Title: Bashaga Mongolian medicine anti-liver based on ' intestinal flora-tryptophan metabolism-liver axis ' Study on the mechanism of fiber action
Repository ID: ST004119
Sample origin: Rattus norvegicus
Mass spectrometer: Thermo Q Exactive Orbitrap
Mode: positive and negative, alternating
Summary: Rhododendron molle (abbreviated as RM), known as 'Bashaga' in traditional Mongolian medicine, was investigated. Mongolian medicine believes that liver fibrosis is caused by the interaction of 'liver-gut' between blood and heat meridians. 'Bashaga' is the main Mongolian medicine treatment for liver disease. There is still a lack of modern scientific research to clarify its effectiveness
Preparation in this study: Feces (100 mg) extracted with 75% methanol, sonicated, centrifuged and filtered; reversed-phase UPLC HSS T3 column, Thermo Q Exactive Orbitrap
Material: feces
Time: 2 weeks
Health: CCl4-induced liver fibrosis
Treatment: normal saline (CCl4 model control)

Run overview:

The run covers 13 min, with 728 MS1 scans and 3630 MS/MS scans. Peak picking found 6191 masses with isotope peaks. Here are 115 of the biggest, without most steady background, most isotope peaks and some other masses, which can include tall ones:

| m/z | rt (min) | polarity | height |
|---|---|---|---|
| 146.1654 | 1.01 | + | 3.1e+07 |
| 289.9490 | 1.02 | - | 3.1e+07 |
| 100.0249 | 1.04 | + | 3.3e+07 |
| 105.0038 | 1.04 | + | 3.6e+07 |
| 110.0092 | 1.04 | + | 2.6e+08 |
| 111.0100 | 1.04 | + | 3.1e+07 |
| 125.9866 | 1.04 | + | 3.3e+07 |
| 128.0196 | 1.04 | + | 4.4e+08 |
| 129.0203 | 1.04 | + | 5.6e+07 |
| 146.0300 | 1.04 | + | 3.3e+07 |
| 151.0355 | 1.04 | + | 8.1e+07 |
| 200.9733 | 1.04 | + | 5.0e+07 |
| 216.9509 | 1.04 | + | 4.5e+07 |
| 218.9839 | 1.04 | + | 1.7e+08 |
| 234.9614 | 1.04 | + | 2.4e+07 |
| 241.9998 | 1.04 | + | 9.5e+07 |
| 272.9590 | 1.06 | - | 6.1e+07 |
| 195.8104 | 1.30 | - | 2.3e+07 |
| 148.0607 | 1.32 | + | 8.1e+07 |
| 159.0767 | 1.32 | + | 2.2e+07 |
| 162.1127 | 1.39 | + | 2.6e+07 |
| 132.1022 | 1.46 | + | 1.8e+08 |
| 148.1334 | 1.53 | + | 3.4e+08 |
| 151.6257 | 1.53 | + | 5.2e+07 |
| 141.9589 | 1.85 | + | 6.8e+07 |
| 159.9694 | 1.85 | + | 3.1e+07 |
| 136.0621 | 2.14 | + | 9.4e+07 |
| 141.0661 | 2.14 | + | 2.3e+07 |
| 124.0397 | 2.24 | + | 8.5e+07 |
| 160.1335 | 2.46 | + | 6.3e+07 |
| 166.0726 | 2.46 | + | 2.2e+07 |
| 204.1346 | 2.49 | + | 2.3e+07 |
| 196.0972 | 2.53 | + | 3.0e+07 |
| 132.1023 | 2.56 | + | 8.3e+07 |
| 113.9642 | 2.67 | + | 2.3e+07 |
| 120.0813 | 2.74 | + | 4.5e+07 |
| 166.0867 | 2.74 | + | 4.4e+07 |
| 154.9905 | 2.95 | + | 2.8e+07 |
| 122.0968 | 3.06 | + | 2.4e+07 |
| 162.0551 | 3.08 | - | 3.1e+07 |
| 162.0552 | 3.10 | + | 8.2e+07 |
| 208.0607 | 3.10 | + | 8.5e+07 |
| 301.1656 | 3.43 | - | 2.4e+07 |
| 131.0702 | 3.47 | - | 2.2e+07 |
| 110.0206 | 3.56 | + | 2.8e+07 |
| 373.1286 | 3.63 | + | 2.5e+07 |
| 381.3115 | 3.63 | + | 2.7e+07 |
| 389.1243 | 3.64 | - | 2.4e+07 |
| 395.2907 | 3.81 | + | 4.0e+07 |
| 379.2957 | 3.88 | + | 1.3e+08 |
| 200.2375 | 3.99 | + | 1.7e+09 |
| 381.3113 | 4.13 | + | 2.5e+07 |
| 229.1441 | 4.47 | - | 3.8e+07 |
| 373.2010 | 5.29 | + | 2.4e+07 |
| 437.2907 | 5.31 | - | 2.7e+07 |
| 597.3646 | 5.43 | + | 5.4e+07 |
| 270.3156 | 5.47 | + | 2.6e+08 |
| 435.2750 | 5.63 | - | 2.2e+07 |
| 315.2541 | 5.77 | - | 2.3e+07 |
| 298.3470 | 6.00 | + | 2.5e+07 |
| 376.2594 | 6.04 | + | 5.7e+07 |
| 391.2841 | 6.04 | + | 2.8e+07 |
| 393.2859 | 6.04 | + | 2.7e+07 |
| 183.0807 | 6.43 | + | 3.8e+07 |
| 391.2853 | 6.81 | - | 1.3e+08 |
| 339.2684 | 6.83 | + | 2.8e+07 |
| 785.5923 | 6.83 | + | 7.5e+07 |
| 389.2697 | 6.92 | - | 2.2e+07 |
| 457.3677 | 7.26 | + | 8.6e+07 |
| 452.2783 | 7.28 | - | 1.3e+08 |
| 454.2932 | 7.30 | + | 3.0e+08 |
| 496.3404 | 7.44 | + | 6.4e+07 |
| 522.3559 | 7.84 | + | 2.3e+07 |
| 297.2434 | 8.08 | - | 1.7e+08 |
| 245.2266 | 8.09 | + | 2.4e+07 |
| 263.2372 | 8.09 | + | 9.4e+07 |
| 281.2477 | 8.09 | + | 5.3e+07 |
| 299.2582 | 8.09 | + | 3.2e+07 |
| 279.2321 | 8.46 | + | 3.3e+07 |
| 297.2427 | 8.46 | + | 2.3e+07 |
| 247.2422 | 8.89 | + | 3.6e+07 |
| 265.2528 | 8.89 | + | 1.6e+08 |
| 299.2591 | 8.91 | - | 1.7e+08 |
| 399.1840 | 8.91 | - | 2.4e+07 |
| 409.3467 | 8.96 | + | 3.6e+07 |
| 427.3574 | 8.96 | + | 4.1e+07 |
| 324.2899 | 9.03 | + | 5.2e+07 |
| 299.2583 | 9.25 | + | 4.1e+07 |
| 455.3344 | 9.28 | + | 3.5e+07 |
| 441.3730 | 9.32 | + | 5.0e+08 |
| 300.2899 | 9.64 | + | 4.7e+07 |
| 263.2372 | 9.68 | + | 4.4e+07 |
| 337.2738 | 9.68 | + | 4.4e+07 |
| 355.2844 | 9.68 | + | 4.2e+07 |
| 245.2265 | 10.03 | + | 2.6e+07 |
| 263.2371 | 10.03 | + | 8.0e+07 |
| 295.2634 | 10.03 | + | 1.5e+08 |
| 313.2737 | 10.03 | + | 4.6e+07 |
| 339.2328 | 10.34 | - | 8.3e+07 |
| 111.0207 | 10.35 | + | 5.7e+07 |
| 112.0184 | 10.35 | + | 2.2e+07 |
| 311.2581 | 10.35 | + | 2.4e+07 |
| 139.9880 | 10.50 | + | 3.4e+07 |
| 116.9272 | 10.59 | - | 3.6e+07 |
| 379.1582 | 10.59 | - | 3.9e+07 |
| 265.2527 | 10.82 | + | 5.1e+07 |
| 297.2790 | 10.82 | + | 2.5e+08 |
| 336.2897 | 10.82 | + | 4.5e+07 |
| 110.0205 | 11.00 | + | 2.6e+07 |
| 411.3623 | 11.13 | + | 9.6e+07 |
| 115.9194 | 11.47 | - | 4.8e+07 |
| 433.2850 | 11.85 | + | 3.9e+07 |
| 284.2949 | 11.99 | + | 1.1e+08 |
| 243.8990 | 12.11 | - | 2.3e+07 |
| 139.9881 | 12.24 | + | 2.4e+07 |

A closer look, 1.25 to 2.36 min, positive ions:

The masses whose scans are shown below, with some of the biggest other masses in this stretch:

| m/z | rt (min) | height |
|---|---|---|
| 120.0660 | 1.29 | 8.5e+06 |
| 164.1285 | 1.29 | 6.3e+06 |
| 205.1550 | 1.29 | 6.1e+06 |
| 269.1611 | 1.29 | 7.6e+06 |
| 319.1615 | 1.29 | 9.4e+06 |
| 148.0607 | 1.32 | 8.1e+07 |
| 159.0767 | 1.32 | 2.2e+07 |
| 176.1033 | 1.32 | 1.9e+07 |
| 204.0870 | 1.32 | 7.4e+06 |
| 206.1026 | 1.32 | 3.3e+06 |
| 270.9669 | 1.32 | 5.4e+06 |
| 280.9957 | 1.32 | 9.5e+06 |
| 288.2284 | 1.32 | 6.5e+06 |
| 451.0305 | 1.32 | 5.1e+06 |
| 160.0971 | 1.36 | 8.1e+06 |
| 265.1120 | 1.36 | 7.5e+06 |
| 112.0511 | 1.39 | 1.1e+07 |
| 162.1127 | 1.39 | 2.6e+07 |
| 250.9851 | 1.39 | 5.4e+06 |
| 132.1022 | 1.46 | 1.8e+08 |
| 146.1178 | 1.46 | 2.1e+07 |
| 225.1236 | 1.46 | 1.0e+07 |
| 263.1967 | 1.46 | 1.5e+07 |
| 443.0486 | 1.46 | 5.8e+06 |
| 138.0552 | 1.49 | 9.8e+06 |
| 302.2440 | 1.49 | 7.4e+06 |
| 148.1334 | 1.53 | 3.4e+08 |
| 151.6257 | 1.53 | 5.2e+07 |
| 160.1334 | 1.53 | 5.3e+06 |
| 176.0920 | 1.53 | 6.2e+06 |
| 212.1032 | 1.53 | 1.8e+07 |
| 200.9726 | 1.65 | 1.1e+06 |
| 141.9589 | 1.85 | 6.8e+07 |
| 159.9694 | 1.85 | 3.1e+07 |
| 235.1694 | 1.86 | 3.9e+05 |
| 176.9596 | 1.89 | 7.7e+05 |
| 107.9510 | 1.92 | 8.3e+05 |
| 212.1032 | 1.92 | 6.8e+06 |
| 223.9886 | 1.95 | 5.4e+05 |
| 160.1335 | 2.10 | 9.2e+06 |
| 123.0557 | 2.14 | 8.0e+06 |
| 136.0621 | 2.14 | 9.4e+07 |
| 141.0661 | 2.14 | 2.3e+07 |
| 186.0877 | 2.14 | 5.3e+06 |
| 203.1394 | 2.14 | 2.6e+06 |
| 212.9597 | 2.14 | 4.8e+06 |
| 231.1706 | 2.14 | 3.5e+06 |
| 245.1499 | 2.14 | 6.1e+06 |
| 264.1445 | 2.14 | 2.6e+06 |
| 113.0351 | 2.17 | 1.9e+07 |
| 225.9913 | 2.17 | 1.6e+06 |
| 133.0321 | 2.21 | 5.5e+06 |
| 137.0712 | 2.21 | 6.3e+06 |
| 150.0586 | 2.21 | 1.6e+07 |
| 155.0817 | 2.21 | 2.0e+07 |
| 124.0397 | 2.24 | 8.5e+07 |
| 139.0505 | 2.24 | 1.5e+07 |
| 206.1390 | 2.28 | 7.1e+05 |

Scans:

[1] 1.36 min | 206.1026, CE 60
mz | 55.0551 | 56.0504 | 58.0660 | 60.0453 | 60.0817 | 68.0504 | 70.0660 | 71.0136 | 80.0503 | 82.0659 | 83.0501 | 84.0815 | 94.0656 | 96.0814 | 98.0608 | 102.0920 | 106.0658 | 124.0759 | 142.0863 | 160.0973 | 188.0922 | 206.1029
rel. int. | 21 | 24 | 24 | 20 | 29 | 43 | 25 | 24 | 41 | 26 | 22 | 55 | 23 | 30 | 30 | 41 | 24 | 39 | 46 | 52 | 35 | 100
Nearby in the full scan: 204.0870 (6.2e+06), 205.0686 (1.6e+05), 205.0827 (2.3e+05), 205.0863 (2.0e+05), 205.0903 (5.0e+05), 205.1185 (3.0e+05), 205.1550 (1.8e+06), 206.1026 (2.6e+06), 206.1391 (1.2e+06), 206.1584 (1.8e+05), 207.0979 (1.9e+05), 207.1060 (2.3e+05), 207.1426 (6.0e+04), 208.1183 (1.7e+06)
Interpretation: Likely formula C8H15NO5 ([M+H]+, ion C8H16NO5+).
Peak assignments:
206.1029: precursor
188.0922: C8H14NO4+
160.0973: C7H14NO3+
142.0863: C7H12NO2+
124.0759: C7H10NO+
106.0658: C7H8N+
102.0920: C5H12NO+
98.0608: C5H8NO+
96.0814: C6H10N+
94.0656: C6H8N+
84.0815: C5H10N+
83.0501: C5H7O+
82.0659: C5H8N+
80.0503: C5H6N+
71.0136: C3H3O2+
70.0660: C4H8N+
68.0504: C4H6N+
60.0817: C3H10N+
60.0453: C2H6NO+
58.0660: C3H8N+
56.0504: C3H6N+
55.0551: C4H7+

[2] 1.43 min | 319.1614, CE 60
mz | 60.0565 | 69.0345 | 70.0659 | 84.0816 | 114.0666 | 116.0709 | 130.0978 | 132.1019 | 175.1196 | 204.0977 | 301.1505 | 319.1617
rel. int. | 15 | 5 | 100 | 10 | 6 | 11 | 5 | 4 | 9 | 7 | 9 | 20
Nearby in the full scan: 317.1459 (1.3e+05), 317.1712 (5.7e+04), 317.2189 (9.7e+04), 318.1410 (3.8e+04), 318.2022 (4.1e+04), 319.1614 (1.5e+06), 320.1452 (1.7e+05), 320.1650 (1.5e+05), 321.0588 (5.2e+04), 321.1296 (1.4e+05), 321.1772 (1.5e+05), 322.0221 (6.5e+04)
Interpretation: Likely formula C12H22N4O6 ([M+H]+, ion C12H23N4O6+). Class: Carboxylic acids and derivatives. A better scan would help confirm this.
Peak assignments:
319.1617: precursor
175.1196: C6H15N4O2+
132.1019: C6H14NO2+
130.0978: C5H12N3O+
116.0709: C5H10NO2+
114.0666: C4H8N3O+
84.0816: C5H10N+
70.0659: C4H8N+
69.0345: C4H5O+
Chance of each structure for C12H22N4O6 [M+H]+:
0.19 Imidazolone A, NC(CCCN=C1NC(=O)C(CC(O)C(O)CO)N1)C(=O)O
0.09 NC1=NC(CC(O)C(O)CO)C(=O)N1CCCC(N)C(=O)O
0.03 NC(CCCN=C1NC(C(=O)O)CC(C(O)CO)N1)C(=O)O (in silico)
0.69 other

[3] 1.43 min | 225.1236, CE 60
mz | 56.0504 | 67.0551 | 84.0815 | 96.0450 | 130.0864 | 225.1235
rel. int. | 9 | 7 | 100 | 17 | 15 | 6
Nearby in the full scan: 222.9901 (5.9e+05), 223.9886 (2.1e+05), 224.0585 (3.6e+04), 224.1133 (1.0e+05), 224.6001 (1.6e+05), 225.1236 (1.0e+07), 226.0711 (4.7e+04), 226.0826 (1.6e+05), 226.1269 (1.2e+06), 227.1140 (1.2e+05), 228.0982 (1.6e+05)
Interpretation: Ion formula C11H17N2O3+; adduct and structure open. Class: Carboxylic acids and derivatives.
Peak assignments:
225.1235: precursor
130.0864: C6H12NO2+
96.0450: C5H6NO+
84.0815: C5H10N+
67.0551: C5H7+
56.0504: C3H6N+
Chance of each structure:
0.22 2-amino-6-(3-hydroxypyridin-1-ium-1-yl)hexanoic acid, NC(CCCC[n+]1cccc(O)c1)C(=O)O as [M]+
0.06 NC(CCCCn1ccc(=O)cc1)C(=O)O as [M+H]+ (in silico)
0.72 other

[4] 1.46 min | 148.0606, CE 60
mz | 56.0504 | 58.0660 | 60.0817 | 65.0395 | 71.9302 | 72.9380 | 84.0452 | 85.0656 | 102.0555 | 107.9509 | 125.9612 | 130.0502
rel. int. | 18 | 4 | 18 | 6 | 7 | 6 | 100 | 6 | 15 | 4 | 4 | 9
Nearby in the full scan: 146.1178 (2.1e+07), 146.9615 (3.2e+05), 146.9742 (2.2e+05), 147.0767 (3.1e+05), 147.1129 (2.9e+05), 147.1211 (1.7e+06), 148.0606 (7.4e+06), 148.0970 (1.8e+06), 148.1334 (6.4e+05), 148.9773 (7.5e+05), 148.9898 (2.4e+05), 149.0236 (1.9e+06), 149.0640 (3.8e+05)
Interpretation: Likely glutamic acid, NC(CCC(=O)O)C(=O)O (C5H9NO4, [M+H]+). Class: Carboxylic acids and derivatives.
Peak assignments:
130.0502: C5H8NO3+
102.0555: C4H8NO2+
84.0452: C4H6NO+
60.0817: C3H10N+
58.0660: C3H8N+
56.0504: C3H6N+
Chance of each structure for C5H9NO4 [M+H]+:
0.90 glutamic acid, NC(CCC(=O)O)C(=O)O
0.10 other

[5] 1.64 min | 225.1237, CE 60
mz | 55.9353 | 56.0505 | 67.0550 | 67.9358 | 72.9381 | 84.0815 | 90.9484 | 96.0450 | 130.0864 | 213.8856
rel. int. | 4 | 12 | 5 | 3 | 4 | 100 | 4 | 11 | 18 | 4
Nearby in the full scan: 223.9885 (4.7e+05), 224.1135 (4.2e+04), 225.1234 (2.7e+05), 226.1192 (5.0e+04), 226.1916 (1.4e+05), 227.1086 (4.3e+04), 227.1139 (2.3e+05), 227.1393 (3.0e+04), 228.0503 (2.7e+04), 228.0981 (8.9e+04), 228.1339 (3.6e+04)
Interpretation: Ion formula C11H17N2O3+; adduct and structure open. Class: Carboxylic acids and derivatives.
Peak assignments:
130.0864: C6H12NO2+
96.0450: C5H6NO+
84.0815: C5H10N+
67.0550: C5H7+
56.0505: C3H6N+
Chance of each structure:
0.22 2-amino-6-(3-hydroxypyridin-1-ium-1-yl)hexanoic acid, NC(CCCC[n+]1cccc(O)c1)C(=O)O as [M]+
0.06 NC(CCCCn1ccc(=O)cc1)C(=O)O as [M+H]+ (in silico)
0.72 other

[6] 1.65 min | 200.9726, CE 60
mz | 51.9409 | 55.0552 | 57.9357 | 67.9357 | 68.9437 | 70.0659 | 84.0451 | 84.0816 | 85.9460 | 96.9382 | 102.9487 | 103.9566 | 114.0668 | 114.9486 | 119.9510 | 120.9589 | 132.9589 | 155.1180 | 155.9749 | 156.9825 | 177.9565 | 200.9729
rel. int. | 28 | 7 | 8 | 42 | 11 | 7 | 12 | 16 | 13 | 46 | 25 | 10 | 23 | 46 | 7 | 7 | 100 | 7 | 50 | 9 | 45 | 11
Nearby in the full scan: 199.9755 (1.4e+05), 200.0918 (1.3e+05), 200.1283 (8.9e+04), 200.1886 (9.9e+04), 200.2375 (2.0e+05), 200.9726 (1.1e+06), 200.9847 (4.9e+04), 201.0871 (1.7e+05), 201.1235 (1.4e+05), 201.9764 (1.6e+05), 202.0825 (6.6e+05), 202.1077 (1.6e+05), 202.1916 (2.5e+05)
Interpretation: Reads as inorganic or metal-containing ion.

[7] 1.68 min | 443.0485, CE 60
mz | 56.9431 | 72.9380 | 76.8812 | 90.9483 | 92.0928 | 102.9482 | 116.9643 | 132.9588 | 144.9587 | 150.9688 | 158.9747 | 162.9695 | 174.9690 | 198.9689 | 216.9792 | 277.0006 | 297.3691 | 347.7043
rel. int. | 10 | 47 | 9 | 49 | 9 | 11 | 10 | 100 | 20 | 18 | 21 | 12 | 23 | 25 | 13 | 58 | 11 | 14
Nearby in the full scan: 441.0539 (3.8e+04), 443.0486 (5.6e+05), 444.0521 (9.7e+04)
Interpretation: Reads as inorganic or metal-containing ion.

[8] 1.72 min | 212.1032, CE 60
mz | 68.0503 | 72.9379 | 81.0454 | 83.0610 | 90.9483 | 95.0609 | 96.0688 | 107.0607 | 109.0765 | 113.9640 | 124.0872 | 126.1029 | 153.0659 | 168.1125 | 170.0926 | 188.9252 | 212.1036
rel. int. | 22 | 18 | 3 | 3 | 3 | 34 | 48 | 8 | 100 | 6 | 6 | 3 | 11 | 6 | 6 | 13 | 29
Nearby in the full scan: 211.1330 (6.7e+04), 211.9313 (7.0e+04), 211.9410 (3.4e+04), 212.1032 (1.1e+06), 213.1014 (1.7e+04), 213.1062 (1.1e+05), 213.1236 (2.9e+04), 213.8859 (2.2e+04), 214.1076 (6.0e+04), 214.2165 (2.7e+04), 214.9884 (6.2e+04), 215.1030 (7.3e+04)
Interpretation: Likely N-Acetyl-3-methylhistidine, CC(=O)NC(Cc1cncn1C)C(=O)O (C9H13N3O3, [M+H]+). Class: Carboxylic acids and derivatives.
Peak assignments:
212.1036: precursor
170.0926: C7H12N3O2+
153.0659: C7H9N2O2+ from *C(Cc1cncn1C)C(=O)O
124.0872: C6H10N3+
109.0765: C6H9N2+
107.0607: C6H7N2+
95.0609: C5H7N2+ from *Cc1cncn1C
68.0503: C4H6N+
Chance of each structure for C9H13N3O3 [M+H]+:
0.77 N-Acetyl-3-methylhistidine, CC(=O)NC(Cc1cncn1C)C(=O)O
0.03 N-Acetyl-1-methyl-histidine, CC(=O)NC(Cc1cn(C)cn1)C(=O)O
0.20 other

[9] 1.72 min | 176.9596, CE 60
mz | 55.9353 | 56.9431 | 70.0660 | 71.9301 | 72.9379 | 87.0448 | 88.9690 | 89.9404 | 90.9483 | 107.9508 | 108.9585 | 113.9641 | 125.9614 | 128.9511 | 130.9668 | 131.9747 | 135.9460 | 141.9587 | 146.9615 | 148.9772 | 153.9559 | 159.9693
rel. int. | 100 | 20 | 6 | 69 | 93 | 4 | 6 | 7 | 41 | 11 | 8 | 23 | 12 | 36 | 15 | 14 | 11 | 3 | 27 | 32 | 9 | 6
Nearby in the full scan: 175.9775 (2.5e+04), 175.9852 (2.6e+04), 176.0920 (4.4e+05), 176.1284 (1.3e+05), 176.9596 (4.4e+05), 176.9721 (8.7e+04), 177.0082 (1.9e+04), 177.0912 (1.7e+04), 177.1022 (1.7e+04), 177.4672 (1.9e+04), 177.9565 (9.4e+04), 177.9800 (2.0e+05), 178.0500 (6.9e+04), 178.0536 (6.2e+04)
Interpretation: Reads as inorganic or metal-containing ion.

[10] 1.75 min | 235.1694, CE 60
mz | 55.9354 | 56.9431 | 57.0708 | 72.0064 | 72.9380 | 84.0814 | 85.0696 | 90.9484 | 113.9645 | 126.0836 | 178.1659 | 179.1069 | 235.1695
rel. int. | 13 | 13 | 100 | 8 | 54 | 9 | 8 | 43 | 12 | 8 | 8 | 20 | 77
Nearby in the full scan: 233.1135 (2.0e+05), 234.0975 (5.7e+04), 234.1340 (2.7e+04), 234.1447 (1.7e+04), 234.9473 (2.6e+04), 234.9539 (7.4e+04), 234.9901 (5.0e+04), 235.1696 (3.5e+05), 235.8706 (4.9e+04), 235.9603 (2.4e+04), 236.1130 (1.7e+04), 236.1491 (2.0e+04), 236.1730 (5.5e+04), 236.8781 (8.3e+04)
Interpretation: Likely formula C15H22O2 ([M+H]+, ion C15H23O2+).

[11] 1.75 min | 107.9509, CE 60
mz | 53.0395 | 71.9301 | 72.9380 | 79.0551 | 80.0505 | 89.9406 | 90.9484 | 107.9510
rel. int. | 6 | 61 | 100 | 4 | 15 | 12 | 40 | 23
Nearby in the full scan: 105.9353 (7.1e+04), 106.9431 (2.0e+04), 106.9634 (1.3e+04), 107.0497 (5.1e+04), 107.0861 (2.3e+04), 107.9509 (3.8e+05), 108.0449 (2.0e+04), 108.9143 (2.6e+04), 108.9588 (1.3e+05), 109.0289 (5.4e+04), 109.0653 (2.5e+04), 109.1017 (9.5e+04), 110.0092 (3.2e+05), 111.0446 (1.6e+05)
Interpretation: Reads as inorganic or metal-containing ion.

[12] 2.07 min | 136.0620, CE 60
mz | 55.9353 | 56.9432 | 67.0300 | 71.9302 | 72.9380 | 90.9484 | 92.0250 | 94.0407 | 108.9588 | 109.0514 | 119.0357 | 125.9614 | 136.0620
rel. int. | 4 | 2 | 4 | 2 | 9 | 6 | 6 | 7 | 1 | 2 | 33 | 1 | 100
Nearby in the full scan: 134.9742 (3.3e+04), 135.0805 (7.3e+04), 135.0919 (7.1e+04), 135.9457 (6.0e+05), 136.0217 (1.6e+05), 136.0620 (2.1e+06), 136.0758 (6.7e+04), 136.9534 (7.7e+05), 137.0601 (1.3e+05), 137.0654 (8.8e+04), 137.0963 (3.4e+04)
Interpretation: Ion formula C5H6N5+; adduct and structure open. A better scan would help confirm this.
Peak assignments:
136.0620: precursor
119.0357: C5H3N4+
109.0514: C4H5N4+
94.0407: C4H4N3+
92.0250: C4H2N3+
67.0300: C3H3N2+

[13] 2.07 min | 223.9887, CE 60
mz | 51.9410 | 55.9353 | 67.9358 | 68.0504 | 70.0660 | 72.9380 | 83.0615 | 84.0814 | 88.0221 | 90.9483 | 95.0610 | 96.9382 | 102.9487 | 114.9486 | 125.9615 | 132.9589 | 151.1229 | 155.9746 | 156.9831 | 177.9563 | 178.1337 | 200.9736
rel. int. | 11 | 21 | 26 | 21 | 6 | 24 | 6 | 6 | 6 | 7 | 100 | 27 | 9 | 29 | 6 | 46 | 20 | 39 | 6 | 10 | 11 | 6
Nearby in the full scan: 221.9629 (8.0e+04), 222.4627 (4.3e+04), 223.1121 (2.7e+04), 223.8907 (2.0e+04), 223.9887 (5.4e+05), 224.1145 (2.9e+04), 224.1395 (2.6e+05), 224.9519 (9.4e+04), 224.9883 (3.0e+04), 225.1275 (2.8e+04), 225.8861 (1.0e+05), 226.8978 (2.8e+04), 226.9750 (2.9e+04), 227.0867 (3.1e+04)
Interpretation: Reads as inorganic or metal-containing ion.

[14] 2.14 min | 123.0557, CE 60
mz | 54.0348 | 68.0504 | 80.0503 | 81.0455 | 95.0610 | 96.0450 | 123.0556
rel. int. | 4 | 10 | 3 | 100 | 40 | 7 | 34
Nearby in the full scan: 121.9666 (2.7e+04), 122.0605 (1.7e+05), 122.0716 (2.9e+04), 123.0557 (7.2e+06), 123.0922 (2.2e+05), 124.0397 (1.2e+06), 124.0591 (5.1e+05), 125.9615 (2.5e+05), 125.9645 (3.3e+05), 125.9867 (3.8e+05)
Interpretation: Tentatively imidazole propionate, O=C(O)CCc1c[nH]cn1 (C6H8N2O2, [M+H-H2O]+). Class: Azoles.
Peak assignments:
123.0556: precursor
96.0450: C5H6NO+
95.0610: C5H7N2+
81.0455: C4H5N2+
68.0504: C4H6N+
54.0348: C3H4N+
Chance of each structure for C6H8N2O2 [M+H-H2O]+:
0.51 imidazole propionate, O=C(O)CCc1c[nH]cn1
0.49 other

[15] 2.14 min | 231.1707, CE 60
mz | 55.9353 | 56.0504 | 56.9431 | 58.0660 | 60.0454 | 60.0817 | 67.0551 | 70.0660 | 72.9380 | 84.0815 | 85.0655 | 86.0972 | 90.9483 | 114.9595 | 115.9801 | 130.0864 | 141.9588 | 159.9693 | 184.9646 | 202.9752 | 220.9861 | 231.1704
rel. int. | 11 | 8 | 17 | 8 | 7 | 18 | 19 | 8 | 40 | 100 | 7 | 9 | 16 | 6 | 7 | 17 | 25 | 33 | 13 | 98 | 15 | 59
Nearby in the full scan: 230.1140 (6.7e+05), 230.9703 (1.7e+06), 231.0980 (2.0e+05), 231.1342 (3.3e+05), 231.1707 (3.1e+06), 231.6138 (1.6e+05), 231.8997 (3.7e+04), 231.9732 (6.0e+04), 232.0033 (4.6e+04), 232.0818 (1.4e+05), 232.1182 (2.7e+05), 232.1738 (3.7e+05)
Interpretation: Tentatively (5-acetamido-5-carboxypentyl)-trimethylazanium, CC(=O)NC(CCCC[N+](C)(C)C)C(=O)O (C11H23N2O3, [M]+). Some main peaks are unassigned, so the spectrum may be mixed.

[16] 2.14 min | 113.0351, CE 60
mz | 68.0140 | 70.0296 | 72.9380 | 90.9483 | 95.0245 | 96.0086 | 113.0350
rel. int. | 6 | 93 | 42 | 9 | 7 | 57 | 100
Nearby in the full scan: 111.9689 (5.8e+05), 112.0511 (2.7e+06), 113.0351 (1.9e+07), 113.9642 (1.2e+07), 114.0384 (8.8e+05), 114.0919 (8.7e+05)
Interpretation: Likely Uracil, O=c1cc[nH]c(=O)[nH]1 (C4H4N2O2, [M+H]+).
Peak assignments:
113.0350: precursor
96.0086: C4H2NO2+
95.0245: C4H3N2O+
70.0296: C3H4NO+
68.0140: C3H2NO+
Chance of each structure for C4H4N2O2 [M+H]+:
0.77 Uracil, O=c1cc[nH]c(=O)[nH]1
0.23 other

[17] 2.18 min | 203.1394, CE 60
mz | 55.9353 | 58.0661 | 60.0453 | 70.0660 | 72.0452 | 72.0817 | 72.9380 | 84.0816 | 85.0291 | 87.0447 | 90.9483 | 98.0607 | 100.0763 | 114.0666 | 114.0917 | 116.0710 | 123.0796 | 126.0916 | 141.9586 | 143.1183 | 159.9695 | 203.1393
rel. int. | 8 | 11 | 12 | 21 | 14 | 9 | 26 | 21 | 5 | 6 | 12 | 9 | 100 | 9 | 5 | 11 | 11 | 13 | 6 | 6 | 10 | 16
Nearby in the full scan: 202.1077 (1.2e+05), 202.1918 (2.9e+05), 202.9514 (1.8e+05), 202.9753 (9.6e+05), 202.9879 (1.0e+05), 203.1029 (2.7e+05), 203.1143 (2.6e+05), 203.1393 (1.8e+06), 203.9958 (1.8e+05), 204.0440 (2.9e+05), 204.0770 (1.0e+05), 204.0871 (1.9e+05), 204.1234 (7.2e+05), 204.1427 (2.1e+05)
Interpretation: Best ion formula, uncertain: C9H19N2O3+. The spectrum may be mixed.
Peak assignments:
203.1393: precursor
143.1183: C7H15N2O+
126.0916: C7H12NO+
116.0710: C5H10NO2+
114.0917: C6H12NO+
100.0763: C5H10NO+
98.0607: C5H8NO+
87.0447: C4H7O2+
85.0291: C4H5O2+
84.0816: C5H10N+
72.0817: C4H10N+
72.0452: C3H6NO+
70.0660: C4H8N+
60.0453: C2H6NO+
58.0661: C3H8N+

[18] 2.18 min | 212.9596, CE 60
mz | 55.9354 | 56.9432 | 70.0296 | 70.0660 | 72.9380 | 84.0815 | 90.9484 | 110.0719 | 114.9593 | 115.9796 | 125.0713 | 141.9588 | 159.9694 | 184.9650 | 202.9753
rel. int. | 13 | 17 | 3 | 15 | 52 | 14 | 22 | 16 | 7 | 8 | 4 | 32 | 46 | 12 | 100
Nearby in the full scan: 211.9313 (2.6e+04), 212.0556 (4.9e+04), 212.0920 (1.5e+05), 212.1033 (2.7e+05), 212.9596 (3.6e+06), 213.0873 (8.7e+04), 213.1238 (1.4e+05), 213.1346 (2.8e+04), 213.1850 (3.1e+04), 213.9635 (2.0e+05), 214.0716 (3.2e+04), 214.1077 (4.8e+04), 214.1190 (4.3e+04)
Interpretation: Reads as inorganic or metal-containing ion.

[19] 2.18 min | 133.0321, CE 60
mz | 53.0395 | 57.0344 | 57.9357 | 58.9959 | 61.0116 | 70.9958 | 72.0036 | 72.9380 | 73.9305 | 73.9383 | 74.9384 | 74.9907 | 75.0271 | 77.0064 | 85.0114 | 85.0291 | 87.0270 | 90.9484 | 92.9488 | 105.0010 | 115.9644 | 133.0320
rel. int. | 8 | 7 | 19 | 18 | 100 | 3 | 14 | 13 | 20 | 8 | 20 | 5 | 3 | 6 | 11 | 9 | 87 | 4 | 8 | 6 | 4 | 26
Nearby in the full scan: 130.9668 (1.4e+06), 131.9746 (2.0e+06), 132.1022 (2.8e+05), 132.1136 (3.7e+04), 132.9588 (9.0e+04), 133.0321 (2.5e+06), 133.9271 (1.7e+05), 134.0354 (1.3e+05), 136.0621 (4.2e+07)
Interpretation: Likely formula C5H8O2S ([M+H]+, ion C5H9O2S+).
Peak assignments:
133.0320: precursor
105.0010: C3H5O2S+
87.0270: C4H7S+
85.0291: C4H5O2+
85.0114: C4H5S+
77.0064: C2H5OS+
74.9907: C2H3OS+
61.0116: C2H5S+
58.9959: C2H3S+
57.0344: C3H5O+
53.0395: C4H5+
Chance of each structure for C5H8O2S [M+H]+:
0.42 3-methylsulfanyloxolan-2-one, CSC1CCOC1=O
0.58 other

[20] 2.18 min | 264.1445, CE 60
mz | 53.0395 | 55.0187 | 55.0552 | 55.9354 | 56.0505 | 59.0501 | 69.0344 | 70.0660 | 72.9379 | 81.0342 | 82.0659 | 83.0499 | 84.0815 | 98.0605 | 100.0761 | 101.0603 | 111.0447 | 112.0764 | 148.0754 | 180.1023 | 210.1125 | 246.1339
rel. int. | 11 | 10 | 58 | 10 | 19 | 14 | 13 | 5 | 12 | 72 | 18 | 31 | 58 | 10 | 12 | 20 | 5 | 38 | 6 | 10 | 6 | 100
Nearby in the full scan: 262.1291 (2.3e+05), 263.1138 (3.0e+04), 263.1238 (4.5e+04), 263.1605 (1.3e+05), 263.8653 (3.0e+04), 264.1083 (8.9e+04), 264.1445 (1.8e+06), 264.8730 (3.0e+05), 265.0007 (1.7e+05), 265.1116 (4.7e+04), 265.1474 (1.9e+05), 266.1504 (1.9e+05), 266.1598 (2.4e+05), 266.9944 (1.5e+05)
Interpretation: Likely formula C11H21NO6 ([M+H]+, ion C11H22NO6+).
Peak assignments:
180.1023: C10H14NO2+
112.0764: C6H10NO+
111.0447: C6H7O2+
101.0603: C5H9O2+
100.0761: C5H10NO+
98.0605: C5H8NO+
84.0815: C5H10N+
83.0499: C5H7O+
82.0659: C5H8N+
81.0342: C5H5O+
70.0660: C4H8N+
69.0344: C4H5O+
59.0501: C3H7O+
56.0505: C3H6N+
55.0552: C4H7+
55.0187: C3H3O+
53.0395: C4H5+

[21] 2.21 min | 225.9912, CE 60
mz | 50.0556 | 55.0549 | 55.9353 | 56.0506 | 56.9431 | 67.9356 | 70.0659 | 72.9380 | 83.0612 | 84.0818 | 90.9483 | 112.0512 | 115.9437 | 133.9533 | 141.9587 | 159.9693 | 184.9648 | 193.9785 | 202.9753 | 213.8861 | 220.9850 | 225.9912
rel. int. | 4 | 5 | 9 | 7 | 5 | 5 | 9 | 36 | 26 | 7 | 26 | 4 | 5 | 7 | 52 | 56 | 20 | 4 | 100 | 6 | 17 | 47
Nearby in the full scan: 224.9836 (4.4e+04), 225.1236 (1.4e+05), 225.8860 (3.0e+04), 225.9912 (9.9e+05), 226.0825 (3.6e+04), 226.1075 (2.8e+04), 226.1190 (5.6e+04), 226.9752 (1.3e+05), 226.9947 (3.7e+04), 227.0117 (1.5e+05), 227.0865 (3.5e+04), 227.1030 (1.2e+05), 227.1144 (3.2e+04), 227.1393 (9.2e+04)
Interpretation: Reads as inorganic or metal-containing ion.

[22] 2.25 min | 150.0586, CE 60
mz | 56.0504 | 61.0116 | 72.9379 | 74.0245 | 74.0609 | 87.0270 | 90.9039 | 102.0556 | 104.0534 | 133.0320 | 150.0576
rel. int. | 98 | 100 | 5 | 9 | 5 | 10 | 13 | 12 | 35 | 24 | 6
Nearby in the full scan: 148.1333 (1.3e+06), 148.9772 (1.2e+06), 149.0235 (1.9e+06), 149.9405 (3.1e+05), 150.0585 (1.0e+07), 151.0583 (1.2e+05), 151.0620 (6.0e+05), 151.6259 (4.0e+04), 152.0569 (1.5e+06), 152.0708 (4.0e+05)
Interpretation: [M+H]+ of C5H11NO2S: Methionine, CSCCC(N)C(=O)O. Class: Carboxylic acids and derivatives.
Peak assignments:
150.0576: precursor
133.0320: C5H9O2S+
104.0534: C4H10NS+
102.0556: C4H8NO2+
87.0270: C4H7S+
74.0609: C3H8NO+
74.0245: C2H4NO2+
61.0116: C2H5S+
56.0504: C3H6N+
Chance of each structure for C5H11NO2S [M+H]+:
0.92 Methionine, CSCCC(N)C(=O)O
0.08 other

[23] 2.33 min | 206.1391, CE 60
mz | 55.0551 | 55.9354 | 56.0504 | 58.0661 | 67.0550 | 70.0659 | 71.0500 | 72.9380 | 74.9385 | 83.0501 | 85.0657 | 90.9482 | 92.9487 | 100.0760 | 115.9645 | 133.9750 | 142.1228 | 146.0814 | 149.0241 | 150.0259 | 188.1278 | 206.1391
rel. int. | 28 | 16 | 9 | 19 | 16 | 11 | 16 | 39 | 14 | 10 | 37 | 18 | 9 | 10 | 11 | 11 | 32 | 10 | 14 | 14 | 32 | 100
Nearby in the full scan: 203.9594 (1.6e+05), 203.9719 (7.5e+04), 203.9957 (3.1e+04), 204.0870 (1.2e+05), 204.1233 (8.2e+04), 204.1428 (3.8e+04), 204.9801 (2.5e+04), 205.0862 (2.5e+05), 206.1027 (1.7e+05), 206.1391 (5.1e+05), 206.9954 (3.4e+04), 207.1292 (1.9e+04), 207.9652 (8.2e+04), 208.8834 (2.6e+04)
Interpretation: Likely formula C9H19NO4 ([M+H]+, ion C9H20NO4+).
Peak assignments:
206.1391: precursor
146.0814: C6H12NO3+
142.1228: C8H16NO+
100.0760: C5H10NO+
85.0657: C5H9O+
83.0501: C5H7O+
71.0500: C4H7O+
70.0659: C4H8N+
67.0550: C5H7+
58.0661: C3H8N+
56.0504: C3H6N+
55.0551: C4H7+

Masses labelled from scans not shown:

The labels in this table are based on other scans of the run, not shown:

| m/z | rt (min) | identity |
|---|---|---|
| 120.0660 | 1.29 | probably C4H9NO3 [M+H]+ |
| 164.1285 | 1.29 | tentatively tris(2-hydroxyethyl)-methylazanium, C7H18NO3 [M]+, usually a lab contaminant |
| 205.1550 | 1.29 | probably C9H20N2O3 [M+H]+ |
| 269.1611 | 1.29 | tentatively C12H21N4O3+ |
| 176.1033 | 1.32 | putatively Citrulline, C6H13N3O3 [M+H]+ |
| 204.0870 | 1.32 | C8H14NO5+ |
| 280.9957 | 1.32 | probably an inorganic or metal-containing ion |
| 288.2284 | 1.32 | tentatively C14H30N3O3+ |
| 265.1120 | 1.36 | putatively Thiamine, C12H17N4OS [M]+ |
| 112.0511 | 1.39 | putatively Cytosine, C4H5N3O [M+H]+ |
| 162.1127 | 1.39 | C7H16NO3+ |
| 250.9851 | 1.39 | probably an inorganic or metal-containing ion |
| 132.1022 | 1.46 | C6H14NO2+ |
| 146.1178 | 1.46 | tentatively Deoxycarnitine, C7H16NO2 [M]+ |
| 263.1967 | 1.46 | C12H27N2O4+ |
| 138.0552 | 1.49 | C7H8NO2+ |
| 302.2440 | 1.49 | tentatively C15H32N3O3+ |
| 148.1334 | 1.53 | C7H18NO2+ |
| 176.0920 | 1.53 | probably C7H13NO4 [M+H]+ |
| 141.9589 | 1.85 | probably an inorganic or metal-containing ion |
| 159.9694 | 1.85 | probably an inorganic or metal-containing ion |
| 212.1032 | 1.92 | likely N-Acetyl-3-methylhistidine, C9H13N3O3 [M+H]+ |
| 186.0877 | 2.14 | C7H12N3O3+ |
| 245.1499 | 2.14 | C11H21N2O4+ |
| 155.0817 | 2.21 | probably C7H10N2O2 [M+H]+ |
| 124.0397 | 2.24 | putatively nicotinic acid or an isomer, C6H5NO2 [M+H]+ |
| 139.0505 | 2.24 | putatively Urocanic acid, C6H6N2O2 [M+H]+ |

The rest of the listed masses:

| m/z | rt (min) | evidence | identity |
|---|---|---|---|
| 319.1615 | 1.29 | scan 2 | probably C12H22N4O6 [M+H]+ |
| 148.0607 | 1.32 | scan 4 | likely glutamic acid, C5H9NO4 [M+H]+ |
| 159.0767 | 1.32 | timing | probably [M+H-NH3]+ of the molecule that gives 176.1033 (putatively Citrulline) |
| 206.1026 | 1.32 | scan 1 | probably C8H15NO5 [M+H]+ |
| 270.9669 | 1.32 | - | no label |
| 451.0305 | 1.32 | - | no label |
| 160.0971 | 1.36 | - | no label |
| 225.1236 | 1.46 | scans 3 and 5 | C11H17N2O3+ |
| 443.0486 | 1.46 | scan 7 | probably an inorganic or metal-containing ion |
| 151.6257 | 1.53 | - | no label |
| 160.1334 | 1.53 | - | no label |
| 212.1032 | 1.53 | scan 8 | likely N-Acetyl-3-methylhistidine, C9H13N3O3 [M+H]+ |
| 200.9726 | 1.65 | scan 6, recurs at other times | probably an inorganic or metal-containing ion (perhaps background, or a peak's tail) |
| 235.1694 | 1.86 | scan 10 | probably C15H22O2 [M+H]+ |
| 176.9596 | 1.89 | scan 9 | probably an inorganic or metal-containing ion |
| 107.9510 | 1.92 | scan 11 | probably an inorganic or metal-containing ion |
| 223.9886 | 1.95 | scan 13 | probably an inorganic or metal-containing ion |
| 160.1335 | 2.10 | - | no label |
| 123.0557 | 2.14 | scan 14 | tentatively imidazole propionate, C6H8N2O2 [M+H-H2O]+ |
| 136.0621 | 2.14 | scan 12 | probably C5H6N5+ |
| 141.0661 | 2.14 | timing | probably [M+H]+ of the molecule that gives 123.0557 (tentatively imidazole propionate) |
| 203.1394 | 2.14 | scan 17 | tentatively C9H19N2O3+ (the spectrum may be mixed) |
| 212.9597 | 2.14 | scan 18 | probably an inorganic or metal-containing ion |
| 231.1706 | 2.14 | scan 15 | tentatively (5-acetamido-5-carboxypentyl)-trimethylazanium, C11H23N2O3 [M]+ (the spectrum may be mixed) |
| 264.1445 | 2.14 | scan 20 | probably C11H21NO6 [M+H]+ |
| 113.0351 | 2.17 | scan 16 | likely Uracil, C4H4N2O2 [M+H]+ |
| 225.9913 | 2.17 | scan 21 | probably an inorganic or metal-containing ion |
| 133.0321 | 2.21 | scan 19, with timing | probably [M+H-NH3]+ of the molecule that gives 150.0586 (Methionine) |
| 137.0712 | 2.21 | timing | probably [M+H-H2O]+ of the molecule that gives 155.0817 (C7H10N2O2) |
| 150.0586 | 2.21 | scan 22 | Methionine, C5H11NO2S [M+H]+ |
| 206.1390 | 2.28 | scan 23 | probably C9H19NO4 [M+H]+ |

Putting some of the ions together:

- At 1.32 min, 2 masses probably come from one molecule, putatively Citrulline (C6H13N3O3): 176.1033 [M+H]+ and 159.0767 [M+H-NH3]+.
- At 2.14 min, 2 masses probably come from one molecule, tentatively imidazole propionate (C6H8N2O2): 123.0557 [M+H-H2O]+ and 141.0661 [M+H]+.
- At 2.21 min, 2 masses probably come from one molecule, Methionine (C5H11NO2S): 150.0586 [M+H]+ and 133.0321 [M+H-NH3]+.
- At 2.21 min, 2 masses probably come from one molecule, C7H10N2O2: 155.0817 [M+H]+ and 137.0712 [M+H-H2O]+.